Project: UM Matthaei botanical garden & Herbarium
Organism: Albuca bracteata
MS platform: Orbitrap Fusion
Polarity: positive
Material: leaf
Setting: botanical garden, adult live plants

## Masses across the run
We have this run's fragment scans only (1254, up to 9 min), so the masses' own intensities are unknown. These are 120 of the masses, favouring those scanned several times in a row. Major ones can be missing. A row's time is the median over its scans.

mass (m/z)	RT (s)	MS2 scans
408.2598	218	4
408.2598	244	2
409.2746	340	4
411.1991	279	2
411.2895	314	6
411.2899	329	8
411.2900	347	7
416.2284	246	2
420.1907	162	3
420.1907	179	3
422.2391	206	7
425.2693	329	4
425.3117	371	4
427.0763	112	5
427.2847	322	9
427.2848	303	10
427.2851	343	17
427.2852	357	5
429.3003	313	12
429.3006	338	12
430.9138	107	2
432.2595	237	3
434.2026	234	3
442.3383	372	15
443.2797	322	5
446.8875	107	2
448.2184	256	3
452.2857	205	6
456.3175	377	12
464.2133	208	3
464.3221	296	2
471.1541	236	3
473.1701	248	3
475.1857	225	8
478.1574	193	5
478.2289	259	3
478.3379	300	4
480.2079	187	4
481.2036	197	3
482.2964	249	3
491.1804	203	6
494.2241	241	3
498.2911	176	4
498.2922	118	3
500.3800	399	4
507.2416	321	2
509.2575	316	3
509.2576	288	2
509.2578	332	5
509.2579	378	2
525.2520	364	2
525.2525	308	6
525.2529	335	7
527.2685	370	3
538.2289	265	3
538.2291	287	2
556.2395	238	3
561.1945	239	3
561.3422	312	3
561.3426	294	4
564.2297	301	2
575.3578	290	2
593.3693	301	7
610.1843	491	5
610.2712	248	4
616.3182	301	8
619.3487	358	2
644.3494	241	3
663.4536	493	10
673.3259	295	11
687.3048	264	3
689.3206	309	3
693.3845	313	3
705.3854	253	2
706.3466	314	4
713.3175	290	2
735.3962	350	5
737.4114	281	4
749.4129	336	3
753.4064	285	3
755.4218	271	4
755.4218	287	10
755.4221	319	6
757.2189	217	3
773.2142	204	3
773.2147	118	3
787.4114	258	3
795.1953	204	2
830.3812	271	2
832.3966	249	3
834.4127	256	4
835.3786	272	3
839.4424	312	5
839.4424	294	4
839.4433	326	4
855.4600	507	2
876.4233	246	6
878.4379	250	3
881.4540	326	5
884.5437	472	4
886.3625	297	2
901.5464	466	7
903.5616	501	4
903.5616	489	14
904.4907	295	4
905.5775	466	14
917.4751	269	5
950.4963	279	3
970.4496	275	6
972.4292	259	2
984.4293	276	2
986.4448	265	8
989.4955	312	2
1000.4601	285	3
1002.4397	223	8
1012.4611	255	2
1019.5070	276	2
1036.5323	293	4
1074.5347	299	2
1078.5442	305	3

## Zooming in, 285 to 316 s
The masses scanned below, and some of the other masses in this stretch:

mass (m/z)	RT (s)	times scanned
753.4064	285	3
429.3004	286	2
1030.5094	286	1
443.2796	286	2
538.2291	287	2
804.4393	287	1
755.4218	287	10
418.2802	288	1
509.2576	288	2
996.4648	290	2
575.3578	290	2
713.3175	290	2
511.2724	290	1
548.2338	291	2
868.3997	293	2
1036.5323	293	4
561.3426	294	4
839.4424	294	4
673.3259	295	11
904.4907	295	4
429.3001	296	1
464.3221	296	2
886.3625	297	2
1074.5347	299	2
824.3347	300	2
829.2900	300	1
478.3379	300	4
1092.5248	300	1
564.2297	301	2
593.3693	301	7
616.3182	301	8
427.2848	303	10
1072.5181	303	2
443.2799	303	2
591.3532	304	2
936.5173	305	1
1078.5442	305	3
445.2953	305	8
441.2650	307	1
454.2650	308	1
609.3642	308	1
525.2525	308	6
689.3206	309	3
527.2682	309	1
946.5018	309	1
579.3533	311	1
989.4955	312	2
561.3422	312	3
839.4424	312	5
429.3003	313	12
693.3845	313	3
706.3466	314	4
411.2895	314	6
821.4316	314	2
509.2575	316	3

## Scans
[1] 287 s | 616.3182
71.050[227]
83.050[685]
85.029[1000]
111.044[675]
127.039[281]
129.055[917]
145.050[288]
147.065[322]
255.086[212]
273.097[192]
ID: Ion C26H50NO15+, likely [M+NH4]+ of C26H46O15; structure open.
Fragment ions: m/z 71.050 C4H7O+; m/z 83.050 C5H7O+; m/z 85.029 C4H5O2+; m/z 111.044 C6H7O2+; m/z 127.039 C6H7O3+; m/z 129.055 C6H9O3+; m/z 145.050 C6H9O4+; m/z 147.065 C6H11O4+; m/z 255.086 C12H15O6+; m/z 273.097 C12H17O7+

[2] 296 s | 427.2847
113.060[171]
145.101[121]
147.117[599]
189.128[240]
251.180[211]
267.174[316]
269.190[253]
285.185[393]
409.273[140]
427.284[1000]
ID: The ion is C27H39O4+. Possibly formed in the source.
Fragment ions: m/z 113.060 C6H9O2+; m/z 145.101 C11H13+; m/z 147.117 C11H15+; m/z 189.128 C13H17O+; m/z 251.180 C19H23+ (loss of C8H16O4); m/z 267.174 C19H23O+ (loss of C8H16O3); m/z 269.190 C19H25O+ (loss of C8H14O3); m/z 285.185 C19H25O2+ (loss of C8H14O2); m/z 409.273 C27H37O3+ (loss of H2O); m/z 427.284 C27H39O4+ precursor

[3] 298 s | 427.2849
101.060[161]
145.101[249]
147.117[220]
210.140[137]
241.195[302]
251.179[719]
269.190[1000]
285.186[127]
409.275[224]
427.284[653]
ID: The ion is C27H39O4+. Possibly formed in the source.
Fragment ions: m/z 101.060 C5H9O2+; m/z 145.101 C11H13+; m/z 147.117 C11H15+; m/z 210.140 C16H18+•; m/z 241.195 C18H25+ (loss of C9H14O4); m/z 251.179 C19H23+ (loss of C8H16O4); m/z 269.190 C19H25O+ (loss of C8H14O3); m/z 285.186 C19H25O2+ (loss of C8H14O2); m/z 409.275 C27H37O3+ (loss of H2O); m/z 427.284 C27H39O4+ precursor

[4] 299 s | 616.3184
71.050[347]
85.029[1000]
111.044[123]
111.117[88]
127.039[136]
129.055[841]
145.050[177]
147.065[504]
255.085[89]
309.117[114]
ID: Ion C26H50NO15+, likely [M+NH4]+ of C26H46O15; structure open.
Fragment ions: m/z 71.050 C4H7O+; m/z 85.029 C4H5O2+; m/z 111.044 C6H7O2+; m/z 111.117 C8H15+; m/z 127.039 C6H7O3+; m/z 129.055 C6H9O3+; m/z 145.050 C6H9O4+; m/z 147.065 C6H11O4+; m/z 255.085 C12H15O6+; m/z 309.117 C12H21O9+

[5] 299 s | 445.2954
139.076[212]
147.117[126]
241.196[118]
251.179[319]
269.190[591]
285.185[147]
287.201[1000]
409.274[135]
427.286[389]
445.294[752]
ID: The ion is C27H41O5+. Class: Steroids and steroid derivatives.
Fragment ions: m/z 139.076 C8H11O2+; m/z 147.117 C11H15+; m/z 241.196 C18H25+; m/z 251.179 C19H23+ (loss of C8H18O5); m/z 269.190 C19H25O+ (loss of C8H16O4); m/z 285.185 C19H25O2+ (loss of C8H16O3); m/z 287.201 C19H27O2+ (loss of C8H14O3); m/z 409.274 C27H37O3+ (loss of 2 H2O); m/z 427.286 C27H39O4+ (loss of H2O); m/z 445.294 C27H41O5+ precursor

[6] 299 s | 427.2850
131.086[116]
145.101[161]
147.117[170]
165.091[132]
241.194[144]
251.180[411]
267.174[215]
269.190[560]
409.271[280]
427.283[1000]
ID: The ion is C27H39O4+. Possibly formed in the source.
Fragment ions: m/z 131.086 C10H11+; m/z 145.101 C11H13+; m/z 147.117 C11H15+; m/z 165.091 C10H13O2+; m/z 241.194 C18H25+ (loss of C9H14O4); m/z 251.180 C19H23+ (loss of C8H16O4); m/z 267.174 C19H23O+ (loss of C8H16O3); m/z 269.190 C19H25O+ (loss of C8H14O3); m/z 427.283 C27H39O4+ precursor

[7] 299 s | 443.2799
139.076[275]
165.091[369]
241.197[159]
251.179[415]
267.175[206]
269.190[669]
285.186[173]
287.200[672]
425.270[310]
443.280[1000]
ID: The ion is C27H39O5+.
Fragment ions: m/z 139.076 C8H11O2+; m/z 165.091 C10H13O2+; m/z 251.179 C19H23+ (loss of C8H16O5); m/z 267.175 C19H23O+ (loss of C8H16O4); m/z 269.190 C19H25O+ (loss of C8H14O4); m/z 285.186 C19H25O2+ (loss of C8H14O3); m/z 287.200 C19H27O2+ (loss of C8H12O3); m/z 425.270 C27H37O4+ (loss of H2O); m/z 443.280 C27H39O5+ precursor

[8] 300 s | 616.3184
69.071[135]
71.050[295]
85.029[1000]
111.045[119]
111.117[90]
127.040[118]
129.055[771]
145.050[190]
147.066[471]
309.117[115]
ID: Ion C26H50NO15+, likely [M+NH4]+ of C26H46O15; structure open.
Fragment ions: m/z 69.071 C5H9+; m/z 71.050 C4H7O+; m/z 85.029 C4H5O2+; m/z 111.045 C6H7O2+; m/z 111.117 C8H15+; m/z 127.040 C6H7O3+; m/z 129.055 C6H9O3+; m/z 145.050 C6H9O4+; m/z 147.066 C6H11O4+; m/z 309.117 C12H21O9+

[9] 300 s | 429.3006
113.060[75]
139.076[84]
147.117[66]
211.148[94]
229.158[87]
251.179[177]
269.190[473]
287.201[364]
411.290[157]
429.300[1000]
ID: The ion is C27H41O4+.
Fragment ions: m/z 113.060 C6H9O2+; m/z 139.076 C8H11O2+; m/z 147.117 C11H15+; m/z 211.148 C16H19+; m/z 229.158 C16H21O+; m/z 251.179 C19H23+ (loss of C8H18O4); m/z 269.190 C19H25O+ (loss of C8H16O3); m/z 287.201 C19H27O2+ (loss of C8H14O2); m/z 411.290 C27H39O3+ (loss of H2O); m/z 429.300 C27H41O4+ precursor

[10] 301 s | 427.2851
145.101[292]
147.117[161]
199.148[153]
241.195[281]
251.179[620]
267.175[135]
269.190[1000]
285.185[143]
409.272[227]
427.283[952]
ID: The ion is C27H39O4+. Possibly formed in the source.
Fragment ions: m/z 145.101 C11H13+; m/z 147.117 C11H15+; m/z 199.148 C15H19+; m/z 241.195 C18H25+ (loss of C9H14O4); m/z 251.179 C19H23+ (loss of C8H16O4); m/z 267.175 C19H23O+ (loss of C8H16O3); m/z 269.190 C19H25O+ (loss of C8H14O3); m/z 285.185 C19H25O2+ (loss of C8H14O2); m/z 409.272 C27H37O3+ (loss of H2O); m/z 427.283 C27H39O4+ precursor

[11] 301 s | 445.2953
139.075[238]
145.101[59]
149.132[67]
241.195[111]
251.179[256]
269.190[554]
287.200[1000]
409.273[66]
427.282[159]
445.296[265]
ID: The ion is C27H41O5+. Class: Steroids and steroid derivatives.
Fragment ions: m/z 139.075 C8H11O2+; m/z 145.101 C11H13+; m/z 149.132 C11H17+; m/z 241.195 C18H25+; m/z 251.179 C19H23+ (loss of C8H18O5); m/z 269.190 C19H25O+ (loss of C8H16O4); m/z 287.200 C19H27O2+ (loss of C8H14O3); m/z 409.273 C27H37O3+ (loss of 2 H2O); m/z 445.296 C27H41O5+ precursor

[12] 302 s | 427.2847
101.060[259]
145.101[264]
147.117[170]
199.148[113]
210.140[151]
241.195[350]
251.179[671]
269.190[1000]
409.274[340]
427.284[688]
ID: The ion is C27H39O4+. Possibly formed in the source.
Fragment ions: m/z 101.060 C5H9O2+; m/z 145.101 C11H13+; m/z 147.117 C11H15+; m/z 199.148 C15H19+; m/z 210.140 C16H18+•; m/z 241.195 C18H25+ (loss of C9H14O4); m/z 251.179 C19H23+ (loss of C8H16O4); m/z 269.190 C19H25O+ (loss of C8H14O3); m/z 409.274 C27H37O3+ (loss of H2O); m/z 427.284 C27H39O4+ precursor

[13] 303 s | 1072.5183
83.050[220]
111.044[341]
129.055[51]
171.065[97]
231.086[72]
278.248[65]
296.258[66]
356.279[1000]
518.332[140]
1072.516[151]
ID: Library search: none. No formula scored well. By mass alone: 129.055 C6H9O3+, 111.044 C6H7O2+, 83.050 C5H7O+.

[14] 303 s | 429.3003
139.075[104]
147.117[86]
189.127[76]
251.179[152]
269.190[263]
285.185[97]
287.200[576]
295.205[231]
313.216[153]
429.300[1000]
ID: The ion is C27H41O4+.
Fragment ions: m/z 139.075 C8H11O2+; m/z 147.117 C11H15+; m/z 189.127 C13H17O+; m/z 251.179 C19H23+ (loss of C8H18O4); m/z 269.190 C19H25O+ (loss of C8H16O3); m/z 285.185 C19H25O2+ (loss of C8H16O2); m/z 287.200 C19H27O2+ (loss of C8H14O2); m/z 295.205 C21H27O+ (loss of C6H14O3); m/z 313.216 C21H29O2+ (loss of C6H12O2); m/z 429.300 C27H41O4+ precursor

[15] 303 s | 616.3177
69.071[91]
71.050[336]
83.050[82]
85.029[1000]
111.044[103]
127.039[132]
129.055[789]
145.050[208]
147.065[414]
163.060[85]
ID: Ion C26H50NO15+, likely [M+NH4]+ of C26H46O15; structure open.
Fragment ions: m/z 69.071 C5H9+; m/z 71.050 C4H7O+; m/z 83.050 C5H7O+; m/z 85.029 C4H5O2+; m/z 111.044 C6H7O2+; m/z 127.039 C6H7O3+; m/z 129.055 C6H9O3+; m/z 145.050 C6H9O4+; m/z 147.065 C6H11O4+; m/z 163.060 C6H11O5+

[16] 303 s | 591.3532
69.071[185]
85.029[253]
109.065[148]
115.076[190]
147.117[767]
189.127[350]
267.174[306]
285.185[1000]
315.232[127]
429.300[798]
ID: Ion C33H51O9+, likely [M+H]+ of C33H50O9; structure open. Class: Steroids and steroid derivatives.
Fragment ions: m/z 69.071 C5H9+; m/z 85.029 C4H5O2+; m/z 109.065 C7H9O+; m/z 115.076 C6H11O2+; m/z 147.117 C11H15+; m/z 189.127 C13H17O+; m/z 267.174 C19H23O+; m/z 285.185 C19H25O2+; m/z 315.232 C21H31O2+; m/z 429.300 C27H41O4+ (loss of C6H10O5)

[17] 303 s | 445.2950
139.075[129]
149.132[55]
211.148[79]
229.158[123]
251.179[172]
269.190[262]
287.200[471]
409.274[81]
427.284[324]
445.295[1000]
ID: The ion is C27H41O5+. Class: Steroids and steroid derivatives.
Fragment ions: m/z 139.075 C8H11O2+; m/z 149.132 C11H17+; m/z 211.148 C16H19+; m/z 229.158 C16H21O+; m/z 251.179 C19H23+ (loss of C8H18O5); m/z 269.190 C19H25O+ (loss of C8H16O4); m/z 287.200 C19H27O2+ (loss of C8H14O3); m/z 409.274 C27H37O3+ (loss of 2 H2O); m/z 427.284 C27H39O4+ (loss of H2O); m/z 445.295 C27H41O5+ precursor

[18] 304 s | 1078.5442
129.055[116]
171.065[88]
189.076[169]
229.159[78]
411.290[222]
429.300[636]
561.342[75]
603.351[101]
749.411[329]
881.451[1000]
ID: Ion C51H84NO23+, likely [M+NH4]+ of C51H80O23; structure open. Class: Steroids and steroid derivatives.
Fragment ions: m/z 129.055 C6H9O3+; m/z 171.065 C8H11O4+; m/z 189.076 C8H13O5+; m/z 229.159 C16H21O+; m/z 411.290 C27H39O3+; m/z 429.300 C27H41O4+; m/z 603.351 C34H51O9+; m/z 749.411 C40H61O13+; m/z 881.451 C45H69O17+ (loss of C6H15NO6)

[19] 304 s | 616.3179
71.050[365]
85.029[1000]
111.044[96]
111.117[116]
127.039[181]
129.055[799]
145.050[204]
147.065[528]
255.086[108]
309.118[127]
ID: Ion C26H50NO15+, likely [M+NH4]+ of C26H46O15; structure open.
Fragment ions: m/z 71.050 C4H7O+; m/z 85.029 C4H5O2+; m/z 111.044 C6H7O2+; m/z 111.117 C8H15+; m/z 127.039 C6H7O3+; m/z 129.055 C6H9O3+; m/z 145.050 C6H9O4+; m/z 147.065 C6H11O4+; m/z 255.086 C12H15O6+; m/z 309.118 C12H21O9+

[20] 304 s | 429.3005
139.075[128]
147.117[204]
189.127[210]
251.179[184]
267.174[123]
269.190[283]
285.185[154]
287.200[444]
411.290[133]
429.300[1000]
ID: The ion is C27H41O4+.
Fragment ions: m/z 139.075 C8H11O2+; m/z 147.117 C11H15+; m/z 189.127 C13H17O+; m/z 251.179 C19H23+ (loss of C8H18O4); m/z 267.174 C19H23O+ (loss of C8H18O3); m/z 269.190 C19H25O+ (loss of C8H16O3); m/z 285.185 C19H25O2+ (loss of C8H16O2); m/z 287.200 C19H27O2+ (loss of C8H14O2); m/z 411.290 C27H39O3+ (loss of H2O); m/z 429.300 C27H41O4+ precursor

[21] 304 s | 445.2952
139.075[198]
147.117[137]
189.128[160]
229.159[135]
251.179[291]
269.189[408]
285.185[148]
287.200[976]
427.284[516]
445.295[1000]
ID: The ion is C27H41O5+. Class: Steroids and steroid derivatives.
Fragment ions: m/z 139.075 C8H11O2+; m/z 147.117 C11H15+; m/z 189.128 C13H17O+; m/z 229.159 C16H21O+; m/z 251.179 C19H23+ (loss of C8H18O5); m/z 269.189 C19H25O+ (loss of C8H16O4); m/z 285.185 C19H25O2+ (loss of C8H16O3); m/z 287.200 C19H27O2+ (loss of C8H14O3); m/z 427.284 C27H39O4+ (loss of H2O); m/z 445.295 C27H41O5+ precursor

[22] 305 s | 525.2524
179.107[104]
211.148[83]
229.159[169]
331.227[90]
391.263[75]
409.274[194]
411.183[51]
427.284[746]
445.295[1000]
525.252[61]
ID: Ion C27H41O8S+, likely [M+H]+ of C27H40O8S; structure open.
Fragment ions: m/z 179.107 C11H15O2+; m/z 211.148 C16H19+; m/z 229.159 C16H21O+; m/z 331.227 C21H31O3+ (loss of C6H10O5S); m/z 411.183 C21H31O6S+ (loss of C6H10O2); m/z 427.284 C27H39O4+ (loss of H2O4S); m/z 445.295 C27H41O5+ (loss of SO3); m/z 525.252 C27H41O8S+ precursor

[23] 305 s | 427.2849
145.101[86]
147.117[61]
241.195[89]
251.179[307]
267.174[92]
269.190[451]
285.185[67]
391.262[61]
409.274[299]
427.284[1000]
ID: The ion is C27H39O4+. Possibly formed in the source.
Fragment ions: m/z 145.101 C11H13+; m/z 147.117 C11H15+; m/z 241.195 C18H25+ (loss of C9H14O4); m/z 251.179 C19H23+ (loss of C8H16O4); m/z 267.174 C19H23O+ (loss of C8H16O3); m/z 269.190 C19H25O+ (loss of C8H14O3); m/z 285.185 C19H25O2+ (loss of C8H14O2); m/z 391.262 C27H35O2+ (loss of 2 H2O); m/z 409.274 C27H37O3+ (loss of H2O); m/z 427.284 C27H39O4+ precursor

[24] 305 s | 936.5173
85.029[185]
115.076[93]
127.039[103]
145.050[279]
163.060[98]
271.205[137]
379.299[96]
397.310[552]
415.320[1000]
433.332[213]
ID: Ion C45H78NO19+, likely [M+NH4]+ of C45H74O19; structure open. Class: Steroids and steroid derivatives.
Fragment ions: m/z 85.029 C4H5O2+; m/z 115.076 C6H11O2+; m/z 127.039 C6H7O3+; m/z 145.050 C6H9O4+; m/z 163.060 C6H11O5+; m/z 271.205 C19H27O+; m/z 379.299 C27H39O+; m/z 397.310 C27H41O2+; m/z 415.320 C27H43O3+; m/z 433.332 C27H45O4+

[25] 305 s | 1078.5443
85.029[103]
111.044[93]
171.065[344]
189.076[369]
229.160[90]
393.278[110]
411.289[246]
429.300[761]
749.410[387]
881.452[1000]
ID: Ion C51H84NO23+, likely [M+NH4]+ of C51H80O23; structure open. Class: Steroids and steroid derivatives.
Fragment ions: m/z 85.029 C4H5O2+; m/z 111.044 C6H7O2+; m/z 171.065 C8H11O4+; m/z 189.076 C8H13O5+; m/z 229.160 C16H21O+; m/z 393.278 C27H37O2+; m/z 411.289 C27H39O3+; m/z 429.300 C27H41O4+; m/z 749.410 C40H61O13+; m/z 881.452 C45H69O17+ (loss of C6H15NO6)

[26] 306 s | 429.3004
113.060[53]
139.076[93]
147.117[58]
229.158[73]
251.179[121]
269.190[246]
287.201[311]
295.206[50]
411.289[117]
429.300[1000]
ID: The ion is C27H41O4+.
Fragment ions: m/z 113.060 C6H9O2+; m/z 139.076 C8H11O2+; m/z 147.117 C11H15+; m/z 229.158 C16H21O+; m/z 251.179 C19H23+ (loss of C8H18O4); m/z 269.190 C19H25O+ (loss of C8H16O3); m/z 287.201 C19H27O2+ (loss of C8H14O2); m/z 295.206 C21H27O+ (loss of C6H14O3); m/z 411.289 C27H39O3+ (loss of H2O); m/z 429.300 C27H41O4+ precursor

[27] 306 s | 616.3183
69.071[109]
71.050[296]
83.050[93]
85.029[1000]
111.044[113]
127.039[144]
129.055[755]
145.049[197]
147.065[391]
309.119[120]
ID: Ion C26H50NO15+, likely [M+NH4]+ of C26H46O15; structure open.
Fragment ions: m/z 69.071 C5H9+; m/z 71.050 C4H7O+; m/z 83.050 C5H7O+; m/z 85.029 C4H5O2+; m/z 111.044 C6H7O2+; m/z 127.039 C6H7O3+; m/z 129.055 C6H9O3+; m/z 145.049 C6H9O4+; m/z 147.065 C6H11O4+; m/z 309.119 C12H21O9+

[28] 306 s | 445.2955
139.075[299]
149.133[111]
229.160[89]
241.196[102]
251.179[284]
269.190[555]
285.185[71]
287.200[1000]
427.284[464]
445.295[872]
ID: The ion is C27H41O5+. Class: Steroids and steroid derivatives.
Fragment ions: m/z 139.075 C8H11O2+; m/z 149.133 C11H17+; m/z 229.160 C16H21O+; m/z 241.196 C18H25+; m/z 251.179 C19H23+ (loss of C8H18O5); m/z 269.190 C19H25O+ (loss of C8H16O4); m/z 285.185 C19H25O2+ (loss of C8H16O3); m/z 287.200 C19H27O2+ (loss of C8H14O3); m/z 427.284 C27H39O4+ (loss of H2O); m/z 445.295 C27H41O5+ precursor

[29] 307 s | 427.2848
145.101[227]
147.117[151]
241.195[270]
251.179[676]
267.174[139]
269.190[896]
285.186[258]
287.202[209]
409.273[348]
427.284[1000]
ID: The ion is C27H39O4+. Possibly formed in the source.
Fragment ions: m/z 145.101 C11H13+; m/z 147.117 C11H15+; m/z 241.195 C18H25+ (loss of C9H14O4); m/z 251.179 C19H23+ (loss of C8H16O4); m/z 267.174 C19H23O+ (loss of C8H16O3); m/z 269.190 C19H25O+ (loss of C8H14O3); m/z 285.186 C19H25O2+ (loss of C8H14O2); m/z 287.202 C19H27O2+ (loss of C8H12O2); m/z 409.273 C27H37O3+ (loss of H2O); m/z 427.284 C27H39O4+ precursor

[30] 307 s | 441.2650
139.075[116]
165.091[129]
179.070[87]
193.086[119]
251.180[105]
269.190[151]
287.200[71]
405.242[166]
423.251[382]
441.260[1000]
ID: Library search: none. Formula candidates: C27H37O5+ 0.82. Assuming C27H37O5+: peaks explained: 423.251 C27H35O4+, 405.242 C27H33O3+, 287.200 C19H27O2+, 269.190 C19H25O+, 251.180 C19H23+, 193.086 C11H13O3+, 179.070 C10H11O3+, 165.091 C10H13O2+, 139.075 C8H11O2+.

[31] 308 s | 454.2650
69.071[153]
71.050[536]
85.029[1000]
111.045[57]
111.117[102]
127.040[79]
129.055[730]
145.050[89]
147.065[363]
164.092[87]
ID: Ion C20H40NO10+, likely [M+NH4]+ of C20H36O10; structure open. Class: Fatty Acyls.
Ranked candidates for C20H36O10 [M+NH4]+: C=CC(CCCCC)OC1OC(COC2OC(C)C(O)C(O)C2O)C(O)C(O)C1O (18%); not listed (82%)
Fragment ions: m/z 69.071 C5H9+; m/z 71.050 C4H7O+; m/z 85.029 C4H5O2+; m/z 111.045 C6H7O2+; m/z 111.117 C8H15+; m/z 127.040 C6H7O3+; m/z 129.055 C6H9O3+; m/z 145.050 C6H9O4+; m/z 147.065 C6H11O4+; m/z 164.092 C6H14NO4+

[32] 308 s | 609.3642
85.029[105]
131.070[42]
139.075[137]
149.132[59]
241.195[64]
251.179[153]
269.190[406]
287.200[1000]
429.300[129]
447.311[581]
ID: Ion C33H53O10+, likely [M+H]+ of C33H52O10; structure open. Class: Steroids and steroid derivatives.
Fragment ions: m/z 85.029 C4H5O2+; m/z 131.070 C6H11O3+; m/z 139.075 C8H11O2+; m/z 149.132 C11H17+; m/z 241.195 C18H25+; m/z 251.179 C19H23+; m/z 269.190 C19H25O+; m/z 287.200 C19H27O2+; m/z 429.300 C27H41O4+ (loss of C6H12O6); m/z 447.311 C27H43O5+ (loss of C6H10O5)

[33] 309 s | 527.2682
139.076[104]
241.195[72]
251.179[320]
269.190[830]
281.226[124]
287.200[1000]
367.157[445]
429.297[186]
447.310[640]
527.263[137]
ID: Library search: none. Formula candidates: C27H43O8S+ 0.12. Precursor loses SO3 to 447.310.

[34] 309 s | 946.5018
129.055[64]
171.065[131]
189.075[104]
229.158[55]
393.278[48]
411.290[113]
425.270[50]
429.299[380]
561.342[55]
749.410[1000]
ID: Tentative composition C46H76NO19+. Class: Steroids and steroid derivatives.
Fragment ions: m/z 129.055 C6H9O3+; m/z 171.065 C8H11O4+; m/z 189.075 C8H13O5+; m/z 229.158 C16H21O+; m/z 393.278 C27H37O2+; m/z 411.290 C27H39O3+; m/z 425.270 C27H37O4+; m/z 429.299 C27H41O4+; m/z 561.342 C32H49O8+; m/z 749.410 C40H61O13+ (loss of C6H15NO6)

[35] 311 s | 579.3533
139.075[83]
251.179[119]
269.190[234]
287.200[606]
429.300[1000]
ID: Ion C32H51O9+, likely [M+H]+ of C32H50O9; structure open. Class: Steroids and steroid derivatives.
Fragment ions: m/z 139.075 C8H11O2+; m/z 251.179 C19H23+; m/z 269.190 C19H25O+; m/z 287.200 C19H27O2+; m/z 429.300 C27H41O4+ (loss of C5H10O5)

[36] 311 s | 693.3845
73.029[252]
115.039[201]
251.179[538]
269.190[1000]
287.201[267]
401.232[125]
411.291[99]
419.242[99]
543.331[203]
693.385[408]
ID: The ion is C37H57O12+. Class: Steroids and steroid derivatives.
Fragment ions: m/z 73.029 C3H5O2+; m/z 115.039 C5H7O3+; m/z 251.179 C19H23+; m/z 269.190 C19H25O+; m/z 287.201 C19H27O2+; m/z 401.232 C24H33O5+; m/z 411.291 C27H39O3+; m/z 419.242 C24H35O6+; m/z 543.331 C32H47O7+ (loss of C5H10O5); m/z 693.385 C37H57O12+ precursor

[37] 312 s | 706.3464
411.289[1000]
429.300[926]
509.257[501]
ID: Ion C33H56NO13S+, likely [M+NH4]+ of C33H52O13S; structure open. Class: Steroids and steroid derivatives.
Fragment ions: m/z 411.289 C27H39O3+; m/z 429.300 C27H41O4+

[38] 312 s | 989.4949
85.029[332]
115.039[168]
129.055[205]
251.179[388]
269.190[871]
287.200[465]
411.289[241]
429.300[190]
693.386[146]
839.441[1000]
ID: Ion C48H77O21+, likely [M+H]+ of C48H76O21; structure open. Class: Steroids and steroid derivatives.
Fragment ions: m/z 85.029 C4H5O2+; m/z 115.039 C5H7O3+; m/z 129.055 C6H9O3+; m/z 251.179 C19H23+; m/z 269.190 C19H25O+; m/z 287.200 C19H27O2+; m/z 411.289 C27H39O3+; m/z 429.300 C27H41O4+; m/z 693.386 C37H57O12+; m/z 839.441 C43H67O16+ (loss of C5H10O5)

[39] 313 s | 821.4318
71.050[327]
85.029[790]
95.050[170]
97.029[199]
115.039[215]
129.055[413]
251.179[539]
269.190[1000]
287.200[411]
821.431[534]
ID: Tentative composition C43H65O15+. Class: Steroids and steroid derivatives.
Fragment ions: m/z 71.050 C4H7O+; m/z 85.029 C4H5O2+; m/z 95.050 C6H7O+; m/z 97.029 C5H5O2+; m/z 115.039 C5H7O3+; m/z 129.055 C6H9O3+; m/z 251.179 C19H23+; m/z 269.190 C19H25O+; m/z 287.200 C19H27O2+; m/z 821.431 C43H65O15+ precursor

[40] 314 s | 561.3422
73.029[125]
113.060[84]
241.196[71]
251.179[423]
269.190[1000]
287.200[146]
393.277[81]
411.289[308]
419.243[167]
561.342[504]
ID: The ion is C32H49O8+. Class: Steroids and steroid derivatives.
Fragment ions: m/z 73.029 C3H5O2+; m/z 113.060 C6H9O2+; m/z 241.196 C18H25+; m/z 251.179 C19H23+; m/z 269.190 C19H25O+; m/z 287.200 C19H27O2+; m/z 393.277 C27H37O2+ (loss of C5H12O6); m/z 411.289 C27H39O3+ (loss of C5H10O5); m/z 419.243 C24H35O6+ (loss of C8H14O2); m/z 561.342 C32H49O8+ precursor

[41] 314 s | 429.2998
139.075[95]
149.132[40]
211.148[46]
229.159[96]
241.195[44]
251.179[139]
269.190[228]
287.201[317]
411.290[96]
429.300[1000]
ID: The ion is C27H41O4+.
Fragment ions: m/z 139.075 C8H11O2+; m/z 149.132 C11H17+; m/z 211.148 C16H19+; m/z 229.159 C16H21O+; m/z 241.195 C18H25+ (loss of C9H16O4); m/z 251.179 C19H23+ (loss of C8H18O4); m/z 269.190 C19H25O+ (loss of C8H16O3); m/z 287.201 C19H27O2+ (loss of C8H14O2); m/z 411.290 C27H39O3+ (loss of H2O); m/z 429.300 C27H41O4+ precursor

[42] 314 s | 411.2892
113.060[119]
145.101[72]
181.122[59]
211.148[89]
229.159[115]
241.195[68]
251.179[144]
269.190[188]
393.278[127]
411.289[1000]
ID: The ion is C27H39O3+. Class: Steroids and steroid derivatives.
Fragment ions: m/z 113.060 C6H9O2+; m/z 145.101 C11H13+; m/z 181.122 C11H17O2+; m/z 211.148 C16H19+; m/z 229.159 C16H21O+ (loss of C11H18O2); m/z 241.195 C18H25+ (loss of C9H14O3); m/z 251.179 C19H23+ (loss of C8H16O3); m/z 269.190 C19H25O+ (loss of C8H14O2); m/z 393.278 C27H37O2+ (loss of H2O); m/z 411.289 C27H39O3+ precursor

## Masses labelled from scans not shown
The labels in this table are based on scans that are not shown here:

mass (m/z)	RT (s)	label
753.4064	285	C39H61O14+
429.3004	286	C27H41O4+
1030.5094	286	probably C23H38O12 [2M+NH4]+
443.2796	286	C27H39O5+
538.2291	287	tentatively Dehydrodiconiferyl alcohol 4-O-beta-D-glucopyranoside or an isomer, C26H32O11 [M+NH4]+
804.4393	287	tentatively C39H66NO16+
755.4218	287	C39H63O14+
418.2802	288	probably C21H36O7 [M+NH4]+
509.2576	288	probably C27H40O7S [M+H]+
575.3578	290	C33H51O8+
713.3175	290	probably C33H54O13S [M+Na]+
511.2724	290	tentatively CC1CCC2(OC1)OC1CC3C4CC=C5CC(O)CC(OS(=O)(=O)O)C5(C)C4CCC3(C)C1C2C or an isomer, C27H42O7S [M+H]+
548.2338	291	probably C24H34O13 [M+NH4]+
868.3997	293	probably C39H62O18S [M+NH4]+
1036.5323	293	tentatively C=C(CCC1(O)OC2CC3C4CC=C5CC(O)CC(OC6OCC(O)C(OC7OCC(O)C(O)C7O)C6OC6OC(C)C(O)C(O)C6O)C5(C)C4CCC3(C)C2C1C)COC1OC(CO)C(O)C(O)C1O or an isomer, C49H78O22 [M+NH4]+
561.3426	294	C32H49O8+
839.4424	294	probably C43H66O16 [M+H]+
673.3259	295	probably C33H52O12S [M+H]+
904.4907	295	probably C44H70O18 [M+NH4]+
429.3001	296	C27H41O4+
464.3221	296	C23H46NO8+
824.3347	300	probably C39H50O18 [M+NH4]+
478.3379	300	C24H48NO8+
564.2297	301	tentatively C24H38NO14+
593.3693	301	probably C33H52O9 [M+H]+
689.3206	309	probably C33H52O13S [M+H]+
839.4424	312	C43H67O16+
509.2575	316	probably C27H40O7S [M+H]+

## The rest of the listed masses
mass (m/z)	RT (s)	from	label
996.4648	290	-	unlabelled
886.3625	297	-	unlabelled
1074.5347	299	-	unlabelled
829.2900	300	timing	probably [M+Na]+ of the molecule that gives 824.3347 (C39H50O18)
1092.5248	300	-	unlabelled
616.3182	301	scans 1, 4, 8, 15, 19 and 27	probably C26H46O15 [M+NH4]+
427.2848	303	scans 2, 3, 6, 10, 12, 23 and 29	C27H39O4+
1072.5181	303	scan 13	unlabelled
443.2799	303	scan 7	C27H39O5+
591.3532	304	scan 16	probably C33H50O9 [M+H]+
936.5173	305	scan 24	probably C45H74O19 [M+NH4]+
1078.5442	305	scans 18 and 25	probably C51H80O23 [M+NH4]+
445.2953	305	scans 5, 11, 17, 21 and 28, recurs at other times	C27H41O5+ (perhaps background, or a peak's tail)
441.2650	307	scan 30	unlabelled
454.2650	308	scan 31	probably C20H36O10 [M+NH4]+
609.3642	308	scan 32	probably C33H52O10 [M+H]+
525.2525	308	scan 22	probably C27H40O8S [M+H]+
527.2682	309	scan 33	unlabelled
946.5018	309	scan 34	tentatively C46H76NO19+
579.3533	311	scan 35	probably C32H50O9 [M+H]+
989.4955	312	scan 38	probably C48H76O21 [M+H]+
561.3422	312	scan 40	C32H49O8+
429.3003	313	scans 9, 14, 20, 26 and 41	C27H41O4+
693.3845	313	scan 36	C37H57O12+
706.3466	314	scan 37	probably C33H52O13S [M+NH4]+
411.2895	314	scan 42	C27H39O3+
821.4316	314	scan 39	tentatively C43H65O15+

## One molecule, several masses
- At 300 s, 2 masses probably come from one molecule, C39H50O18: 824.3347 [M+NH4]+ and 829.2900 [M+Na]+.